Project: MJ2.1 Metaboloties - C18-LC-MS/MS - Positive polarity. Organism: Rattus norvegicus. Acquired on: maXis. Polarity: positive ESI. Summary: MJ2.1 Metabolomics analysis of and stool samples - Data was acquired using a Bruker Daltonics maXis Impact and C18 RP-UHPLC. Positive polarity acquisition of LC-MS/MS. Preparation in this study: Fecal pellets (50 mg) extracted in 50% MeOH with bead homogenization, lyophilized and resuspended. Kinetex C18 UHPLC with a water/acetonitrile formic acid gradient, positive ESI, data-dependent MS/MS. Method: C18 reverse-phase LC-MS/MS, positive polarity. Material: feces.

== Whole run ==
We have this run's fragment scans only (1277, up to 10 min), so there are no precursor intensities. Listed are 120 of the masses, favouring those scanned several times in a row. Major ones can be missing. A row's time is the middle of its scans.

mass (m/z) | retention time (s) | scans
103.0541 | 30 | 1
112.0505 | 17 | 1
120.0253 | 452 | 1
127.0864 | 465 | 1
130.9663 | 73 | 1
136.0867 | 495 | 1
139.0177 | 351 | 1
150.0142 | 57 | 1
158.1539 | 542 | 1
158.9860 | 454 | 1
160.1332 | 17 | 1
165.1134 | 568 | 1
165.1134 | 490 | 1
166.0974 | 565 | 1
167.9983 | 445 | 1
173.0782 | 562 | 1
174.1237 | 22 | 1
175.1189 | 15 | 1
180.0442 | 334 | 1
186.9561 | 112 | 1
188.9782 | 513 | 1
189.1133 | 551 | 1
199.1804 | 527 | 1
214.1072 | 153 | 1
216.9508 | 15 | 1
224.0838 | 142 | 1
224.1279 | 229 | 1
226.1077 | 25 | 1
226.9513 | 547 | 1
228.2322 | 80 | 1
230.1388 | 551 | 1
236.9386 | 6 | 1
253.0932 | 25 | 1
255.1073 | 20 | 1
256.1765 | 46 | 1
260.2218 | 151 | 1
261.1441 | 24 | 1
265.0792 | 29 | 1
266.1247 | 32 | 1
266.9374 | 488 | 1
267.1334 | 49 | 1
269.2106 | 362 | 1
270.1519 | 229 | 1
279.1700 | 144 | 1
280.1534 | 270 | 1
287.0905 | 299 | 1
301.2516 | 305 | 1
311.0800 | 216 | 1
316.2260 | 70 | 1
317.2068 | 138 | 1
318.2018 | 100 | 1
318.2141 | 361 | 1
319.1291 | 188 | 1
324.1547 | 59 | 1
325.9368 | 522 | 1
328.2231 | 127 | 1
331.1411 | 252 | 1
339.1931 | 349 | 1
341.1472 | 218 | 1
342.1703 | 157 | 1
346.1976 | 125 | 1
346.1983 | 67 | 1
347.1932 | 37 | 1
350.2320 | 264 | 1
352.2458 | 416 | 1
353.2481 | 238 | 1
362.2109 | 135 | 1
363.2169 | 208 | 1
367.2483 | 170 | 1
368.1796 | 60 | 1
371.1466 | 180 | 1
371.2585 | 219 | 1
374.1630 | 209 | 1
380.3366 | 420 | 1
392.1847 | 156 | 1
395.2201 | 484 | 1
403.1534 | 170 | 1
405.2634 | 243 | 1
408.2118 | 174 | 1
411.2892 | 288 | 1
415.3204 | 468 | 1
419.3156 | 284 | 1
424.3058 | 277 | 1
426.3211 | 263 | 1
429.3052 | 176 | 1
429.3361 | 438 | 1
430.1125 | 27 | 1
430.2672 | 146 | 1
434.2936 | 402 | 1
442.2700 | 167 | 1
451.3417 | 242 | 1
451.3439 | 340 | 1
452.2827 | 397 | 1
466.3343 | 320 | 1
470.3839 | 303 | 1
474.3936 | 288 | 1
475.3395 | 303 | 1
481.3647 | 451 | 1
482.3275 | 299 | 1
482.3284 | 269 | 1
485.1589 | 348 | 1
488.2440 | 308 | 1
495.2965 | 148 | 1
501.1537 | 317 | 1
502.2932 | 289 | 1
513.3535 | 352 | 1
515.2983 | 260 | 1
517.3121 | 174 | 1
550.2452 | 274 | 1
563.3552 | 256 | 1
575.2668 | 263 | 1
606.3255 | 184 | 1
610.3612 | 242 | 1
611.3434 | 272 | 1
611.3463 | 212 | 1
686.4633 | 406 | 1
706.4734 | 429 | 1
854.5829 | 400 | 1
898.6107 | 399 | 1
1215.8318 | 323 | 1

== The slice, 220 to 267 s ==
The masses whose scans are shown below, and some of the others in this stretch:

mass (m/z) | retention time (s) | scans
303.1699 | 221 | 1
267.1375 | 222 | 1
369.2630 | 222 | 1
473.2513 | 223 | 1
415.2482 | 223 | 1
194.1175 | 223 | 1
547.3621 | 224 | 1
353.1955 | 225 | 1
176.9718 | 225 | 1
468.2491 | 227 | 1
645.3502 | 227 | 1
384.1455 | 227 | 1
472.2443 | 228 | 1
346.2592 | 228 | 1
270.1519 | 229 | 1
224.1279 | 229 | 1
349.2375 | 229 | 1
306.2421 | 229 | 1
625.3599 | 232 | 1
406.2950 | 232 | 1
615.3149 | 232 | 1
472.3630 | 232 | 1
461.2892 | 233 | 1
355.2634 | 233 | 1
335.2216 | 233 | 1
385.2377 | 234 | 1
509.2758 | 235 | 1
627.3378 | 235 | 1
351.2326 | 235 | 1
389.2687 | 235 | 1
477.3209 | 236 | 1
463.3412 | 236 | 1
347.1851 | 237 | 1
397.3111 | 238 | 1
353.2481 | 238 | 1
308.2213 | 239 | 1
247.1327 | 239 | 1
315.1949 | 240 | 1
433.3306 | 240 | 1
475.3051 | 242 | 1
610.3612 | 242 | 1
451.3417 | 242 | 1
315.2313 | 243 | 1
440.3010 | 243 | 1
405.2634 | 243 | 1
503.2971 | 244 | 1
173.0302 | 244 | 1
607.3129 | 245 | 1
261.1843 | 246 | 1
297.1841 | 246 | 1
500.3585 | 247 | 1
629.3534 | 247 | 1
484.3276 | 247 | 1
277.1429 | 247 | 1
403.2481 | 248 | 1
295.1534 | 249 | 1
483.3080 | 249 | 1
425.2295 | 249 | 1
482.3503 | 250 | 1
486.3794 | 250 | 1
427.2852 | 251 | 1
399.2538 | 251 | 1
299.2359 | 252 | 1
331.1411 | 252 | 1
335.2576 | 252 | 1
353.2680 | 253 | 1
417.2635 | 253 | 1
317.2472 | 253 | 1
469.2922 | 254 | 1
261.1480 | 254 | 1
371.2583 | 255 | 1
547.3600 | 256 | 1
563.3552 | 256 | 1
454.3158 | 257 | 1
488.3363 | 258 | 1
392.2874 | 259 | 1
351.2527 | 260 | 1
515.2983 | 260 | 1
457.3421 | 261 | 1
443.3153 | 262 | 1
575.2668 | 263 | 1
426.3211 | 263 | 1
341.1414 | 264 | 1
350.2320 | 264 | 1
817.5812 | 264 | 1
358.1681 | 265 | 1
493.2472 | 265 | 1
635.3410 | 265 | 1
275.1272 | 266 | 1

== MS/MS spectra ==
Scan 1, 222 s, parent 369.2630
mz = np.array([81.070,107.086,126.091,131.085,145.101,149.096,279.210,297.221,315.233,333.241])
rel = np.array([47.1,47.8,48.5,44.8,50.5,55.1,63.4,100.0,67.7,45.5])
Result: Mass differences fit 2 H2O to 333.241, 3 H2O to 315.233. Small ions: 149.096 C10H13O+, 145.101 C11H13+, 131.085 C10H11+, 107.086 C8H11+, 81.070 C6H9+. No confident formula. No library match.

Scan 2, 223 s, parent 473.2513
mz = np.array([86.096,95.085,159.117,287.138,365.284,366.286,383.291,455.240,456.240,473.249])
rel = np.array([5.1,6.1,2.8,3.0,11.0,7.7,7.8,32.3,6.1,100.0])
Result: Small ions: 159.117 C12H15+, 95.085 C7H11+, 86.096 C5H12N+. No confident formula. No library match.

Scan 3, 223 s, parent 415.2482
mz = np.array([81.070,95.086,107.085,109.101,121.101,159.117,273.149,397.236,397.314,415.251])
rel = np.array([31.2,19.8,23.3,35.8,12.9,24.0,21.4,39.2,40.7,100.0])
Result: Small ions: 159.117 C12H15+, 121.101 C9H13+, 109.101 C8H13+, 107.085 C8H11+, 95.086 C7H11+, 81.070 C6H9+. No confident formula. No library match.

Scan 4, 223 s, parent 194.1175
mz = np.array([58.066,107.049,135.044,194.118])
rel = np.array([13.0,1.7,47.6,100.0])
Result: Tentatively (4-carboxyphenyl)methyl-trimethylazanium, C[N+](C)(C)Cc1ccc(C(=O)O)cc1 (C11H16NO2, [M]+).
Chance of each structure for C11H16NO2 [M]+: 0.58 (4-carboxyphenyl)methyl-trimethylazanium, C[N+](C)(C)Cc1ccc(C(=O)O)cc1; 0.06 (3-carboxyphenyl)methyl-trimethylazanium, C[N+](C)(C)Cc1cccc(C(=O)O)c1; 0.36 none of these
Peaks: 58.066 C3H8N+; 135.044 C8H7O2+ (loss of C3H9N); 194.118 C11H16NO2+ (precursor)

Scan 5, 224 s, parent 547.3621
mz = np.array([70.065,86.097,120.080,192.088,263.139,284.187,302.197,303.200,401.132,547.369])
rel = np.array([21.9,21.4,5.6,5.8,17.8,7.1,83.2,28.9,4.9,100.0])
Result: Small ions: 86.097 C5H12N+, 70.065 C4H8N+. No confident formula. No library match.

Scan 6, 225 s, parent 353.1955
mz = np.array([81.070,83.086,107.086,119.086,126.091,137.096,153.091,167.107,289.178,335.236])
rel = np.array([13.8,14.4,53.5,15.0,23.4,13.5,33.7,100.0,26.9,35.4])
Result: Best ion formula, uncertain: C19H29O6+.
Peaks: 81.070 C6H9+; 83.086 C6H11+; 107.086 C8H11+; 119.086 C9H11+; 137.096 C9H13O+; 153.091 C9H13O2+; 167.107 C10H15O2+

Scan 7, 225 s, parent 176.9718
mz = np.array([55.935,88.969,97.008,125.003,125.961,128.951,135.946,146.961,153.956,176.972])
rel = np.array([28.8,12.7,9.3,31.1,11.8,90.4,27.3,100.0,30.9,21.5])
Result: Likely inorganic or metal-containing ion.

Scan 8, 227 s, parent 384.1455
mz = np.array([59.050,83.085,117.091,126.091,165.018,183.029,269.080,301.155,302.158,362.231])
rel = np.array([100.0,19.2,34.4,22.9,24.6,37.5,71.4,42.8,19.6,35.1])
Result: Small ions: 117.091 C6H13O2+, 83.085 C6H11+, 59.050 C3H7O+. No confident formula. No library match.

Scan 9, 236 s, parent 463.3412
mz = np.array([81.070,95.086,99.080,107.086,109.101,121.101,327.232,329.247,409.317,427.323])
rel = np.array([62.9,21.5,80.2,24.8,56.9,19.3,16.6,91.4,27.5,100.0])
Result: Ion formula C28H47O5+; adduct and structure open. Class: Steroids and steroid derivatives.
Peaks: 81.070 C6H9+; 95.086 C7H11+; 99.080 C6H11O+; 107.086 C8H11+; 109.101 C8H13+; 121.101 C9H13+; 329.247 C22H33O2+

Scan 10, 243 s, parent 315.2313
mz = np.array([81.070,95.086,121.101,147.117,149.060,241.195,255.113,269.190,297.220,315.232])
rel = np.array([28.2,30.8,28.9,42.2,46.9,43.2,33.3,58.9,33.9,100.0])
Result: The ion is best explained as C21H31O2+.
Peaks: 81.070 C6H9+; 95.086 C7H11+; 121.101 C9H13+; 147.117 C11H15+; 149.060 C9H9O2+; 241.195 C18H25+ (loss of C3H6O2); 269.190 C19H25O+ (loss of C2H6O); 297.220 C21H29O+ (loss of H2O); 315.232 C21H31O2+ (precursor)

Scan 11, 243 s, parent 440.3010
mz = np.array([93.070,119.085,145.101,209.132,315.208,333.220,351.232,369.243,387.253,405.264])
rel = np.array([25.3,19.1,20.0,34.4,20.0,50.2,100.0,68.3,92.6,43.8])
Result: Likely formula C24H38O6 ([M+NH4]+, ion C24H42NO6+). Class: Steroids and steroid derivatives.
Chance of each structure for C24H38O6 [M+NH4]+: 0.15 CC(CCC(=O)O)C1CCC2C3C(=O)C(O)C4CC(O)CCC4(C)C3CC(O)C12C; 0.03 CC(CCC(=O)O)C1CCC2C3C(O)CC4CC(=O)C(O)CC4(C)C3CC(O)C12C; 0.82 none of these
Peaks: 93.070 C7H9+; 119.085 C9H11+; 145.101 C11H13+; 209.132 C16H17+; 351.232 C24H31O2+; 369.243 C24H33O3+; 387.253 C24H35O4+ (loss of 2 H2O + NH3); 405.264 C24H37O5+ (loss of H2O + NH3)

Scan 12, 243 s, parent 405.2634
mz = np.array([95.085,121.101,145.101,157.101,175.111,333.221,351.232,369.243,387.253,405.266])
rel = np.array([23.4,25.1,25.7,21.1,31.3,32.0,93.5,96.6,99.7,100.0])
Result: Comes out with scan 11, and together they fit one molecule, C24H38O6, as [M+NH4]+ there and [M+H-H2O]+ here. So this ion is probably C24H37O5+.
Peaks: 95.085 C7H11+; 121.101 C9H13+; 145.101 C11H13+; 157.101 C12H13+; 175.111 C12H15O+; 333.221 C24H29O+; 351.232 C24H31O2+ (loss of 3 H2O); 369.243 C24H33O3+ (loss of 2 H2O); 387.253 C24H35O4+ (loss of H2O); 405.266 C24H37O5+ (precursor)

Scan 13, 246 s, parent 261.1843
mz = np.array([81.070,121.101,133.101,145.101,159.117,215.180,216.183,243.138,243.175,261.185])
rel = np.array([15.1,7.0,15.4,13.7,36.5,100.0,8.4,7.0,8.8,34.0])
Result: Likely formula C17H24O2 ([M+H]+, ion C17H25O2+).
Peaks: 81.070 C6H9+; 121.101 C9H13+; 133.101 C10H13+; 145.101 C11H13+; 159.117 C12H15+; 215.180 C16H23+ (loss of CH2O2); 243.175 C17H23O+ (loss of H2O); 261.185 C17H25O2+ (precursor)

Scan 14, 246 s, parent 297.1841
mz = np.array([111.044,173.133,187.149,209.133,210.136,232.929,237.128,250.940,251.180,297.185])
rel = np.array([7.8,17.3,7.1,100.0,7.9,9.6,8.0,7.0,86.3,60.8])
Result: Ion formula C20H25O2+; adduct and structure open.
Peaks: 111.044 C6H7O2+; 173.133 C13H17+; 187.149 C14H19+; 209.133 C16H17+ (loss of C4H8O2); 237.128 C17H17O+ (loss of C3H8O); 251.180 C19H23+ (loss of CH2O2); 297.185 C20H25O2+ (precursor)

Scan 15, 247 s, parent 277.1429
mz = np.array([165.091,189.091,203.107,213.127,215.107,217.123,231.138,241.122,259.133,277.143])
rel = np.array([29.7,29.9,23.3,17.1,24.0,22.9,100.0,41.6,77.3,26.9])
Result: Ion formula C16H21O4+; adduct and structure open.
Peaks: 165.091 C10H13O2+; 189.091 C12H13O2+ (loss of C4H8O2); 203.107 C13H15O2+ (loss of C3H6O2); 213.127 C15H17O+ (loss of CH2O2 + H2O); 215.107 C14H15O2+ (loss of C2H6O2); 217.123 C14H17O2+ (loss of C2H4O2); 231.138 C15H19O2+ (loss of CH2O2); 241.122 C16H17O2+ (loss of 2 H2O); 259.133 C16H19O3+ (loss of H2O); 277.143 C16H21O4+ (precursor)

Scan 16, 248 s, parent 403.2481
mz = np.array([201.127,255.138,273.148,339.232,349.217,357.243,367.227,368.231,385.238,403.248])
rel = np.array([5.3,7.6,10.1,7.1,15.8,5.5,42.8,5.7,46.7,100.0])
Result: Ion formula C24H35O5+; adduct and structure open. Class: Steroids and steroid derivatives.
Peaks: 201.127 C14H17O+; 255.138 C17H19O2+; 273.148 C17H21O3+; 339.232 C23H31O2+ (loss of CH2O2 + H2O); 349.217 C24H29O2+ (loss of 3 H2O); 357.243 C23H33O3+ (loss of CH2O2); 367.227 C24H31O3+ (loss of 2 H2O); 385.238 C24H33O4+ (loss of H2O); 403.248 C24H35O5+ (precursor)

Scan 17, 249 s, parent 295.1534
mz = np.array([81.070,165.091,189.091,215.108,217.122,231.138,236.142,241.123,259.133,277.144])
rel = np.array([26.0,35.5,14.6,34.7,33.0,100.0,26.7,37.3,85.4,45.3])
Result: Likely formula C16H22O5 ([M+H]+, ion C16H23O5+).
Chance of each structure for C16H22O5 [M+H]+: 0.48 Tocopheronic acid, CC1=C(C)C(=O)C(CCC(C)(O)CCC(=O)O)=C(C)C1=O; 0.52 none of these
Peaks: 81.070 C6H9+; 165.091 C10H13O2+; 189.091 C12H13O2+; 215.108 C14H15O2+; 217.122 C14H17O2+ (loss of C2H6O3); 231.138 C15H19O2+ (loss of CH2O2 + H2O); 241.123 C16H17O2+ (loss of 3 H2O); 259.133 C16H19O3+ (loss of 2 H2O); 277.144 C16H21O4+ (loss of H2O)

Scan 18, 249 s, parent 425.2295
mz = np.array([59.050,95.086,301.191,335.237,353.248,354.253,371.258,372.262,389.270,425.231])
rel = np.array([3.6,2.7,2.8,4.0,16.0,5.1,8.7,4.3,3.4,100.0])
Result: [M+Na]+ of C24H34O5; a weak lead is Dehydrocholic acid, CC(CCC(=O)O)C1CCC2C3C(=O)CC4CC(=O)CCC4(C)C3CC(=O)C12C or something close to it.
Chance of each structure for C24H34O5 [M+Na]+: 0.11 Dehydrocholic acid, CC(CCC(=O)O)C1CCC2C3C(=O)CC4CC(=O)CCC4(C)C3CC(=O)C12C; 0.08 Telocinobufagin, CC12CCC(O)CC1(O)CCC1C2CCC2(C)C(c3ccc(=O)oc3)CCC12O; 0.08 Gamabufotalin, CC12CCC(O)CC1CCC1C2C(O)CC2(C)C(c3ccc(=O)oc3)CCC12O; 0.06 12alpha-hydroxybufalin, CC12CCC(O)CC1CCC1C2CC(O)C2(C)C(c3ccc(=O)oc3)CCC12O; 0.05 Bufogenin B, CC12CCC(O)CC1CCC1C2CCC2(C)C(c3ccc(=O)oc3)C(O)CC12O; 0.62 none of these
Peaks: 59.050 C3H7O+; 95.086 C7H11+; 425.231 C24H34NaO5+ (precursor)

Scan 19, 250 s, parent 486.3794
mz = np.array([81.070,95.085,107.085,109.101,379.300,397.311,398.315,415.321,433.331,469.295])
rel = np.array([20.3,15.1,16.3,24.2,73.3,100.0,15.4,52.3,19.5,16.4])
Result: Likely formula C27H48O6 ([M+NH4]+, ion C27H52NO6+). Class: Steroids and steroid derivatives.
Peaks: 81.070 C6H9+; 95.085 C7H11+; 107.085 C8H11+; 109.101 C8H13+; 397.311 C27H41O2+; 415.321 C27H43O3+; 433.331 C27H45O4+ (loss of 2 H2O + NH3)

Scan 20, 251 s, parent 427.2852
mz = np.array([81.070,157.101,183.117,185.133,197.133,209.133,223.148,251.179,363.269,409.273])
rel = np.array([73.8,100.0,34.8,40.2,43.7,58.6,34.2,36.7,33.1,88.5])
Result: Ion formula C27H39O4+; adduct and structure open. Class: Steroids and steroid derivatives.
Peaks: 81.070 C6H9+; 157.101 C12H13+; 183.117 C14H15+; 185.133 C14H17+; 197.133 C15H17+; 209.133 C16H17+; 223.148 C17H19+; 251.179 C19H23+; 363.269 C26H35O+ (loss of CH2O2 + H2O); 409.273 C27H37O3+ (loss of H2O)

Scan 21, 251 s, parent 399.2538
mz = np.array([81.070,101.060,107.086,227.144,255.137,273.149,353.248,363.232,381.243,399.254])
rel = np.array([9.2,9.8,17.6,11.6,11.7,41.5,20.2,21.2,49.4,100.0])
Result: Ion formula C25H35O4+; adduct and structure open. Class: Prenol lipids.
Peaks: 81.070 C6H9+; 101.060 C5H9O2+; 107.086 C8H11+; 227.144 C16H19O+; 255.137 C17H19O2+; 273.149 C17H21O3+; 353.248 C24H33O2+ (loss of CH2O2); 363.232 C25H31O2+ (loss of 2 H2O); 381.243 C25H33O3+ (loss of H2O); 399.254 C25H35O4+ (precursor)

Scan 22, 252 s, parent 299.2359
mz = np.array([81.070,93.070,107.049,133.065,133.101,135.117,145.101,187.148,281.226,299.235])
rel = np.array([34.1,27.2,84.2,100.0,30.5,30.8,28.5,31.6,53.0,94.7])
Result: Ion formula C21H31O+; adduct and structure open. Class: Steroids and steroid derivatives.
Peaks: 81.070 C6H9+; 93.070 C7H9+; 107.049 C7H7O+; 133.065 C9H9O+; 133.101 C10H13+; 135.117 C10H15+; 145.101 C11H13+; 187.148 C14H19+; 281.226 C21H29+ (loss of H2O); 299.235 C21H31O+ (precursor)

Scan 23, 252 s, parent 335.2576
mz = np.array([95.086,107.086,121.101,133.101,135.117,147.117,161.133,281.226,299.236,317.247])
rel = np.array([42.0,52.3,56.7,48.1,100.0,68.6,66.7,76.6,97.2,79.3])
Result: C21H34O3, [M+H]+: 11-Keto-pregnanediol or an isomer (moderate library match). CC(O)C1CCC2C3CCC4CC(O)CCC4(C)C3C(=O)CC12C. Class: Lipids and lipid-like molecules > Steroids and steroid derivatives.
Peaks: 95.086 C7H11+; 107.086 C8H11+; 121.101 C9H13+; 133.101 C10H13+; 135.117 C10H15+; 147.117 C11H15+; 161.133 C12H17+; 281.226 C21H29+ (loss of 3 H2O); 299.236 C21H31O+ (loss of 2 H2O); 317.247 C21H33O2+ (loss of H2O)

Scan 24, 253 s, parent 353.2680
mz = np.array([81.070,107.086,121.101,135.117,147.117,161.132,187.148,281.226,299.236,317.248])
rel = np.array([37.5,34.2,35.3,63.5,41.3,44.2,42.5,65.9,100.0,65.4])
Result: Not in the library, but it fragments like Muricholic acid (CC(CCC(=O)O)C1CCC2C3C(O)C(O)C4CC(O)CCC4(C)C3CCC12C) offset by -56.0262 = -C3H4O. That gives C21H36O4 ([M+H]+). The formula is firmer than the structure.
Peaks: 81.070 C6H9+; 107.086 C8H11+; 121.101 C9H13+; 135.117 C10H15+; 147.117 C11H15+; 161.132 C12H17+; 187.148 C14H19+; 281.226 C21H29+; 299.236 C21H31O+ (loss of 3 H2O); 317.248 C21H33O2+ (loss of 2 H2O)

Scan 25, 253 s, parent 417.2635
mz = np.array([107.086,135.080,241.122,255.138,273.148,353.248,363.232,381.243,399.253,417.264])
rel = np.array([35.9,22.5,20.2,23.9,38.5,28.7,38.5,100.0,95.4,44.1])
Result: Ion formula C25H37O5+; adduct and structure open. Class: Prenol lipids.
Peaks: 107.086 C8H11+; 135.080 C9H11O+; 241.122 C16H17O2+; 255.138 C17H19O2+; 273.148 C17H21O3+; 353.248 C24H33O2+ (loss of CH2O2 + H2O); 363.232 C25H31O2+ (loss of 3 H2O); 381.243 C25H33O3+ (loss of 2 H2O); 399.253 C25H35O4+ (loss of H2O); 417.264 C25H37O5+ (precursor)

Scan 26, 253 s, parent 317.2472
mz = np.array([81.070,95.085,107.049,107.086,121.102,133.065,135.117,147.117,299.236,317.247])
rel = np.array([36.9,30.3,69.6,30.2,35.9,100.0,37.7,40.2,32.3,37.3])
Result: Elutes with scan 23, and together they fit one molecule, C21H34O3, as [M+H]+ there and [M+H-H2O]+ here. The ion is then C21H33O2+.
Peaks: 81.070 C6H9+; 95.085 C7H11+; 107.049 C7H7O+; 107.086 C8H11+; 121.102 C9H13+; 133.065 C9H9O+; 135.117 C10H15+; 147.117 C11H15+; 299.236 C21H31O+ (loss of H2O); 317.247 C21H33O2+ (precursor)

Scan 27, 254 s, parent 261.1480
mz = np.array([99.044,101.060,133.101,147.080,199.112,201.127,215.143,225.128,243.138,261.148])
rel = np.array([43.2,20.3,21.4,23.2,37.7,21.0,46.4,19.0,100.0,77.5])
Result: Ion formula C16H21O3+; adduct and structure open.
Peaks: 99.044 C5H7O2+; 101.060 C5H9O2+; 133.101 C10H13+; 147.080 C10H11O+; 199.112 C14H15O+ (loss of C2H6O2); 201.127 C14H17O+ (loss of C2H4O2); 215.143 C15H19O+ (loss of CH2O2); 225.128 C16H17O+ (loss of 2 H2O); 243.138 C16H19O2+ (loss of H2O); 261.148 C16H21O3+ (precursor)

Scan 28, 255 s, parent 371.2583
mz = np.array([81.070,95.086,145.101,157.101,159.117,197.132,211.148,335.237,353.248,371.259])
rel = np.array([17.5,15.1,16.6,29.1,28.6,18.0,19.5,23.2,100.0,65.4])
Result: Ion formula C24H35O3+; adduct and structure open. Class: Steroids and steroid derivatives.
Peaks: 81.070 C6H9+; 95.086 C7H11+; 145.101 C11H13+; 157.101 C12H13+; 159.117 C12H15+; 197.132 C15H17+; 211.148 C16H19+; 335.237 C24H31O+ (loss of 2 H2O); 353.248 C24H33O2+ (loss of H2O); 371.259 C24H35O3+ (precursor)

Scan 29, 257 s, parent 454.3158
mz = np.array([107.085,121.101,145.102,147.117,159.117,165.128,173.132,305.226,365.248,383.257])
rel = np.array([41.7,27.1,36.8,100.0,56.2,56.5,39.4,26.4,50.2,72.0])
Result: Likely formula C25H40O6 ([M+NH4]+, ion C25H44NO6+). Class: Steroids and steroid derivatives.
Peaks: 107.085 C8H11+; 121.101 C9H13+; 145.102 C11H13+; 147.117 C11H15+; 159.117 C12H15+; 165.128 C11H17O+; 173.132 C13H17+; 305.226 C23H29+; 365.248 C25H33O2+; 383.257 C25H35O3+

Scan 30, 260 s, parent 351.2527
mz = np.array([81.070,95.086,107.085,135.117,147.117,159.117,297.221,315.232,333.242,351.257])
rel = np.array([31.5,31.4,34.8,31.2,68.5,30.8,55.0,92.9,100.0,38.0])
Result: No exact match. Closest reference: aphidicolin, CC1(CO)C(O)CCC2(C)C1CCC1CC3CC12CCC3(O)CO ([M+H-H2O]+ 321.2424), shifted by +30.0106 (+CH2O). Ion formula C21H35O4+. Treat the relationship as a lead only.
Peaks: 81.070 C6H9+; 95.086 C7H11+; 107.085 C8H11+; 135.117 C10H15+; 147.117 C11H15+; 159.117 C12H15+; 297.221 C21H29O+ (loss of 3 H2O); 315.232 C21H31O2+ (loss of 2 H2O); 333.242 C21H33O3+ (loss of H2O); 351.257 C21H35O4+ (precursor)

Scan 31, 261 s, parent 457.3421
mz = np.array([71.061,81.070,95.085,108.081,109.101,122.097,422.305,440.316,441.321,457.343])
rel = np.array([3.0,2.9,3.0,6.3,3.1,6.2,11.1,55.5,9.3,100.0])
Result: Ion formula C28H45N2O3+; adduct and structure open.
Peaks: 71.061 C3H7N2+; 81.070 C6H9+; 95.085 C7H11+; 108.081 C7H10N+; 109.101 C8H13+; 122.097 C8H12N+; 422.305 C28H40NO2+ (loss of H2O + NH3); 440.316 C28H42NO3+ (loss of NH3); 457.343 C28H45N2O3+ (precursor)

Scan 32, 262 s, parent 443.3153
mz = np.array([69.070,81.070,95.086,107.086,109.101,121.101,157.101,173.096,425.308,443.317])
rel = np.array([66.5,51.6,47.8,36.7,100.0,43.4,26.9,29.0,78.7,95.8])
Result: Ion formula C28H43O4+; adduct and structure open.
Peaks: 69.070 C5H9+; 81.070 C6H9+; 95.086 C7H11+; 107.086 C8H11+; 109.101 C8H13+; 121.101 C9H13+; 157.101 C12H13+; 173.096 C12H13O+; 443.317 C28H43O4+ (precursor)

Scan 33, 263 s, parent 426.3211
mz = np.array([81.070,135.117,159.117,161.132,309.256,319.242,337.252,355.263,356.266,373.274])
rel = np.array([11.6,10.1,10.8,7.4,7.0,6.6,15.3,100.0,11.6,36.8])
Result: cholic acid, C24H40O5, [M+NH4]+, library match (level 2). SMILES CC(CCC(=O)O)C1CCC2C3C(O)CC4CC(O)CCC4(C)C3CC(O)C12C. Class: Lipids and lipid-like molecules > Steroids and steroid derivatives.
Peaks: 81.070 C6H9+; 135.117 C10H15+; 159.117 C12H15+; 161.132 C12H17+; 337.252 C24H33O+; 355.263 C24H35O2+; 373.274 C24H37O3+ (loss of 2 H2O + NH3)

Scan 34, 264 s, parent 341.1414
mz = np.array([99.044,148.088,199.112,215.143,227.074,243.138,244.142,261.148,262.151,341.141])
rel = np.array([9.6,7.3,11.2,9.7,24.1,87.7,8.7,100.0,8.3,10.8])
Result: Ion formula C17H25O5S+; adduct and structure open. Another ion of the same compound would help confirm this.
Peaks: 99.044 C5H7O2+; 199.112 C14H15O+; 215.143 C15H19O+; 227.074 C11H15O3S+; 243.138 C16H19O2+; 261.148 C16H21O3+ (loss of CH4O2S); 341.141 C17H25O5S+ (precursor)

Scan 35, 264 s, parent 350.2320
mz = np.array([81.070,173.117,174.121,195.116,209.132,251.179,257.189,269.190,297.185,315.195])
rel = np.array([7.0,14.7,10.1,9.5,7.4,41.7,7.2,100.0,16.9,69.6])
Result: Likely formula C20H28O4 ([M+NH4]+, ion C20H32NO4+).
Peaks: 81.070 C6H9+; 173.117 C9H17O3+; 251.179 C19H23+; 257.189 C18H25O+ (loss of C2H7NO3); 269.190 C19H25O+; 297.185 C20H25O2+ (loss of 2 H2O + NH3); 315.195 C20H27O3+ (loss of H2O + NH3)

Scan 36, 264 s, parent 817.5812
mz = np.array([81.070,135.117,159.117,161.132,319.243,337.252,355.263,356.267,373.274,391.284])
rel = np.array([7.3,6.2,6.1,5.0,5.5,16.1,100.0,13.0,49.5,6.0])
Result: Appears at about the same time as scan 33, and the two masses fit one molecule, C24H40O5, as [M+NH4]+ there and [2M+H]+ here. So this ion is probably C48H81O10+.
Peaks: 81.070 C6H9+; 135.117 C10H15+; 159.117 C12H15+; 161.132 C12H17+; 319.243 C24H31+; 337.252 C24H33O+; 355.263 C24H35O2+; 373.274 C24H37O3+; 391.284 C24H39O4+

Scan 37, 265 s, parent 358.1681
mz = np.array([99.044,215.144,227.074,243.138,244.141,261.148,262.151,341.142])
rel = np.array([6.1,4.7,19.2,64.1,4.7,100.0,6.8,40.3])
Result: Ion formula C17H28NO5S+; adduct and structure open.
Peaks: 99.044 C5H7O2+; 215.144 C15H19O+; 227.074 C11H15O3S+; 243.138 C16H19O2+; 261.148 C16H21O3+; 341.142 C17H25O5S+ (loss of NH3)

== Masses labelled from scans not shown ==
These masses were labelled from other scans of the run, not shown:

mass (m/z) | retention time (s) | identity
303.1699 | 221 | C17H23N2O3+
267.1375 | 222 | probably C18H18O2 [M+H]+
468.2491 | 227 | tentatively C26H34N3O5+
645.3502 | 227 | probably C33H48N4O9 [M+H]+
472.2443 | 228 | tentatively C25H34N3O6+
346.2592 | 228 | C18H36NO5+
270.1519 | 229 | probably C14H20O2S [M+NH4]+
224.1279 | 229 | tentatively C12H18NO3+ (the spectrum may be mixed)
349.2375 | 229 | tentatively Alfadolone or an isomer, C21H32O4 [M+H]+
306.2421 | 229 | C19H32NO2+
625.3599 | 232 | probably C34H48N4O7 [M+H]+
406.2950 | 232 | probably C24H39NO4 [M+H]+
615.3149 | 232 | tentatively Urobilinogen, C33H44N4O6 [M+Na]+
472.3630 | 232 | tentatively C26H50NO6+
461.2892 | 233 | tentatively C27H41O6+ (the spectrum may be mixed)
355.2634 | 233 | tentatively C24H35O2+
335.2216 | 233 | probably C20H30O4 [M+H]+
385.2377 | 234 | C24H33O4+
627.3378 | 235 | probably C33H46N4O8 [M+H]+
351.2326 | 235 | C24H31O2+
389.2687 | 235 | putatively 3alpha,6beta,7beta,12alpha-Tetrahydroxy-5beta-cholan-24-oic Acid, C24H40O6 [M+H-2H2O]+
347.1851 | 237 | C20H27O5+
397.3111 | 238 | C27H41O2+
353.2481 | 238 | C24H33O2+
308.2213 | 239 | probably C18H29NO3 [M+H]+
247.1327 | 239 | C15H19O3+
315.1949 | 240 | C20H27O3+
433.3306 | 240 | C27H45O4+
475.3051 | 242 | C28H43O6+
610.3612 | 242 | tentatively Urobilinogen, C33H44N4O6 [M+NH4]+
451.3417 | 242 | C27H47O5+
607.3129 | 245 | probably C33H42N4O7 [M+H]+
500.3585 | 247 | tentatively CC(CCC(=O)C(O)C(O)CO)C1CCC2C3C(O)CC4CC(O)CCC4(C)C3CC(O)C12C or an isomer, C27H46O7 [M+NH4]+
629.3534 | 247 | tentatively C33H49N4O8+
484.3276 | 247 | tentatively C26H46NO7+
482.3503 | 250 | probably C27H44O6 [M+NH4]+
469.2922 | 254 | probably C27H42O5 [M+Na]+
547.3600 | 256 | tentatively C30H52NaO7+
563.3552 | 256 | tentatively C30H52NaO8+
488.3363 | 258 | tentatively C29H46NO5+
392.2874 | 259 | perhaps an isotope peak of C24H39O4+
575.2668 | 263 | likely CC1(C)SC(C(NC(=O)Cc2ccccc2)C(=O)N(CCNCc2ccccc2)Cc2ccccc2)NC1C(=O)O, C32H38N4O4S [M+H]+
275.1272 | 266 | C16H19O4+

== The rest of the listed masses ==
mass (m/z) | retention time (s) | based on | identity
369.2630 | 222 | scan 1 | not assigned
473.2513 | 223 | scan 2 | not assigned
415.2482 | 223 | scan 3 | not assigned
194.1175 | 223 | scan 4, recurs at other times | tentatively (4-carboxyphenyl)methyl-trimethylazanium, C11H16NO2 [M]+, usually a lab contaminant (perhaps background, or a peak's tail)
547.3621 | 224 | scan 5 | not assigned
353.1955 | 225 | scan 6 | tentatively C19H29O6+
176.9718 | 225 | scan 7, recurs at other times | probably an inorganic or metal-containing ion (perhaps background, or a peak's tail)
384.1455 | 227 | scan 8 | not assigned
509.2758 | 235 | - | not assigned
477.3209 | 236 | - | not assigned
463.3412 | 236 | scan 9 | C28H47O5+
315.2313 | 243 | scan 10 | C21H31O2+
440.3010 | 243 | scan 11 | probably C24H38O6 [M+NH4]+
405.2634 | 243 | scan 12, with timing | probably [M+H-H2O]+ of the molecule that gives 440.3010 (C24H38O6)
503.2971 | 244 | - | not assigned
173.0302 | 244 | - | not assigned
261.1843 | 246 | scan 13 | probably C17H24O2 [M+H]+
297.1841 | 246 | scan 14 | C20H25O2+
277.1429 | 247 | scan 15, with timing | probably [M+H-H2O]+ of the molecule that gives 295.1534 (C16H22O5)
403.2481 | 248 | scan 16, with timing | probably [M+H]+ of the molecule that gives 425.2295 (tentatively Dehydrocholic acid or an isomer)
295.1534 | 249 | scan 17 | probably C16H22O5 [M+H]+
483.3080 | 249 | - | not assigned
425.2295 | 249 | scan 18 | tentatively Dehydrocholic acid or an isomer, C24H34O5 [M+Na]+
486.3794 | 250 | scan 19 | probably C27H48O6 [M+NH4]+
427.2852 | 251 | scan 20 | C27H39O4+
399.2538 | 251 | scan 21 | C25H35O4+
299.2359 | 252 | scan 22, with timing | probably [M+H-2H2O]+ of the molecule that gives 335.2576 (tentatively 11-Keto-pregnanediol or an isomer)
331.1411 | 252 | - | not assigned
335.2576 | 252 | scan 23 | tentatively 11-Keto-pregnanediol or an isomer, C21H34O3 [M+H]+
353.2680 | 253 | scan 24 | probably C21H36O4 [M+H]+
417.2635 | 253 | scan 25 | C25H37O5+
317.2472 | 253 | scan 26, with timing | probably [M+H-H2O]+ of the molecule that gives 335.2576 (tentatively 11-Keto-pregnanediol or an isomer)
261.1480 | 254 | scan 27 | C16H21O3+
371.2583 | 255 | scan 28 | C24H35O3+
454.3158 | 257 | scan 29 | probably C25H40O6 [M+NH4]+
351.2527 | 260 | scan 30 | C21H35O4+
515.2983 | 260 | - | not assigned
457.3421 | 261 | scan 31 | C28H45N2O3+
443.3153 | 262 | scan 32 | C28H43O4+
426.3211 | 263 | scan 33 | putatively cholic acid, C24H40O5 [M+NH4]+
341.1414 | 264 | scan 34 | probably C17H25O5S+
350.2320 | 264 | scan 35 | probably C20H28O4 [M+NH4]+
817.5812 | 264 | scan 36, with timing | probably [2M+H]+ of the molecule that gives 426.3211 (putatively cholic acid)
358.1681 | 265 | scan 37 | C17H28NO5S+
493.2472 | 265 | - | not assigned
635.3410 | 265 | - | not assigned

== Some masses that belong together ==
- At 243 s, 2 masses probably come from one molecule, C24H38O6: 440.3010 [M+NH4]+ and 405.2634 [M+H-H2O]+.
- At 249 s, 2 masses probably come from one molecule, C16H22O5: 295.1534 [M+H]+ and 277.1429 [M+H-H2O]+.
- At 249 s, 2 masses probably come from one molecule, tentatively Dehydrocholic acid or an isomer (C24H34O5): 425.2295 [M+Na]+ and 403.2481 [M+H]+.
- At 252 s, 3 masses probably come from one molecule, tentatively 11-Keto-pregnanediol or an isomer (C21H34O3): 335.2576 [M+H]+, 317.2472 [M+H-H2O]+ and 299.2359 [M+H-2H2O]+.
- At 263 s, 2 masses probably come from one molecule, putatively cholic acid (C24H40O5): 426.3211 [M+NH4]+ and 817.5812 [2M+H]+.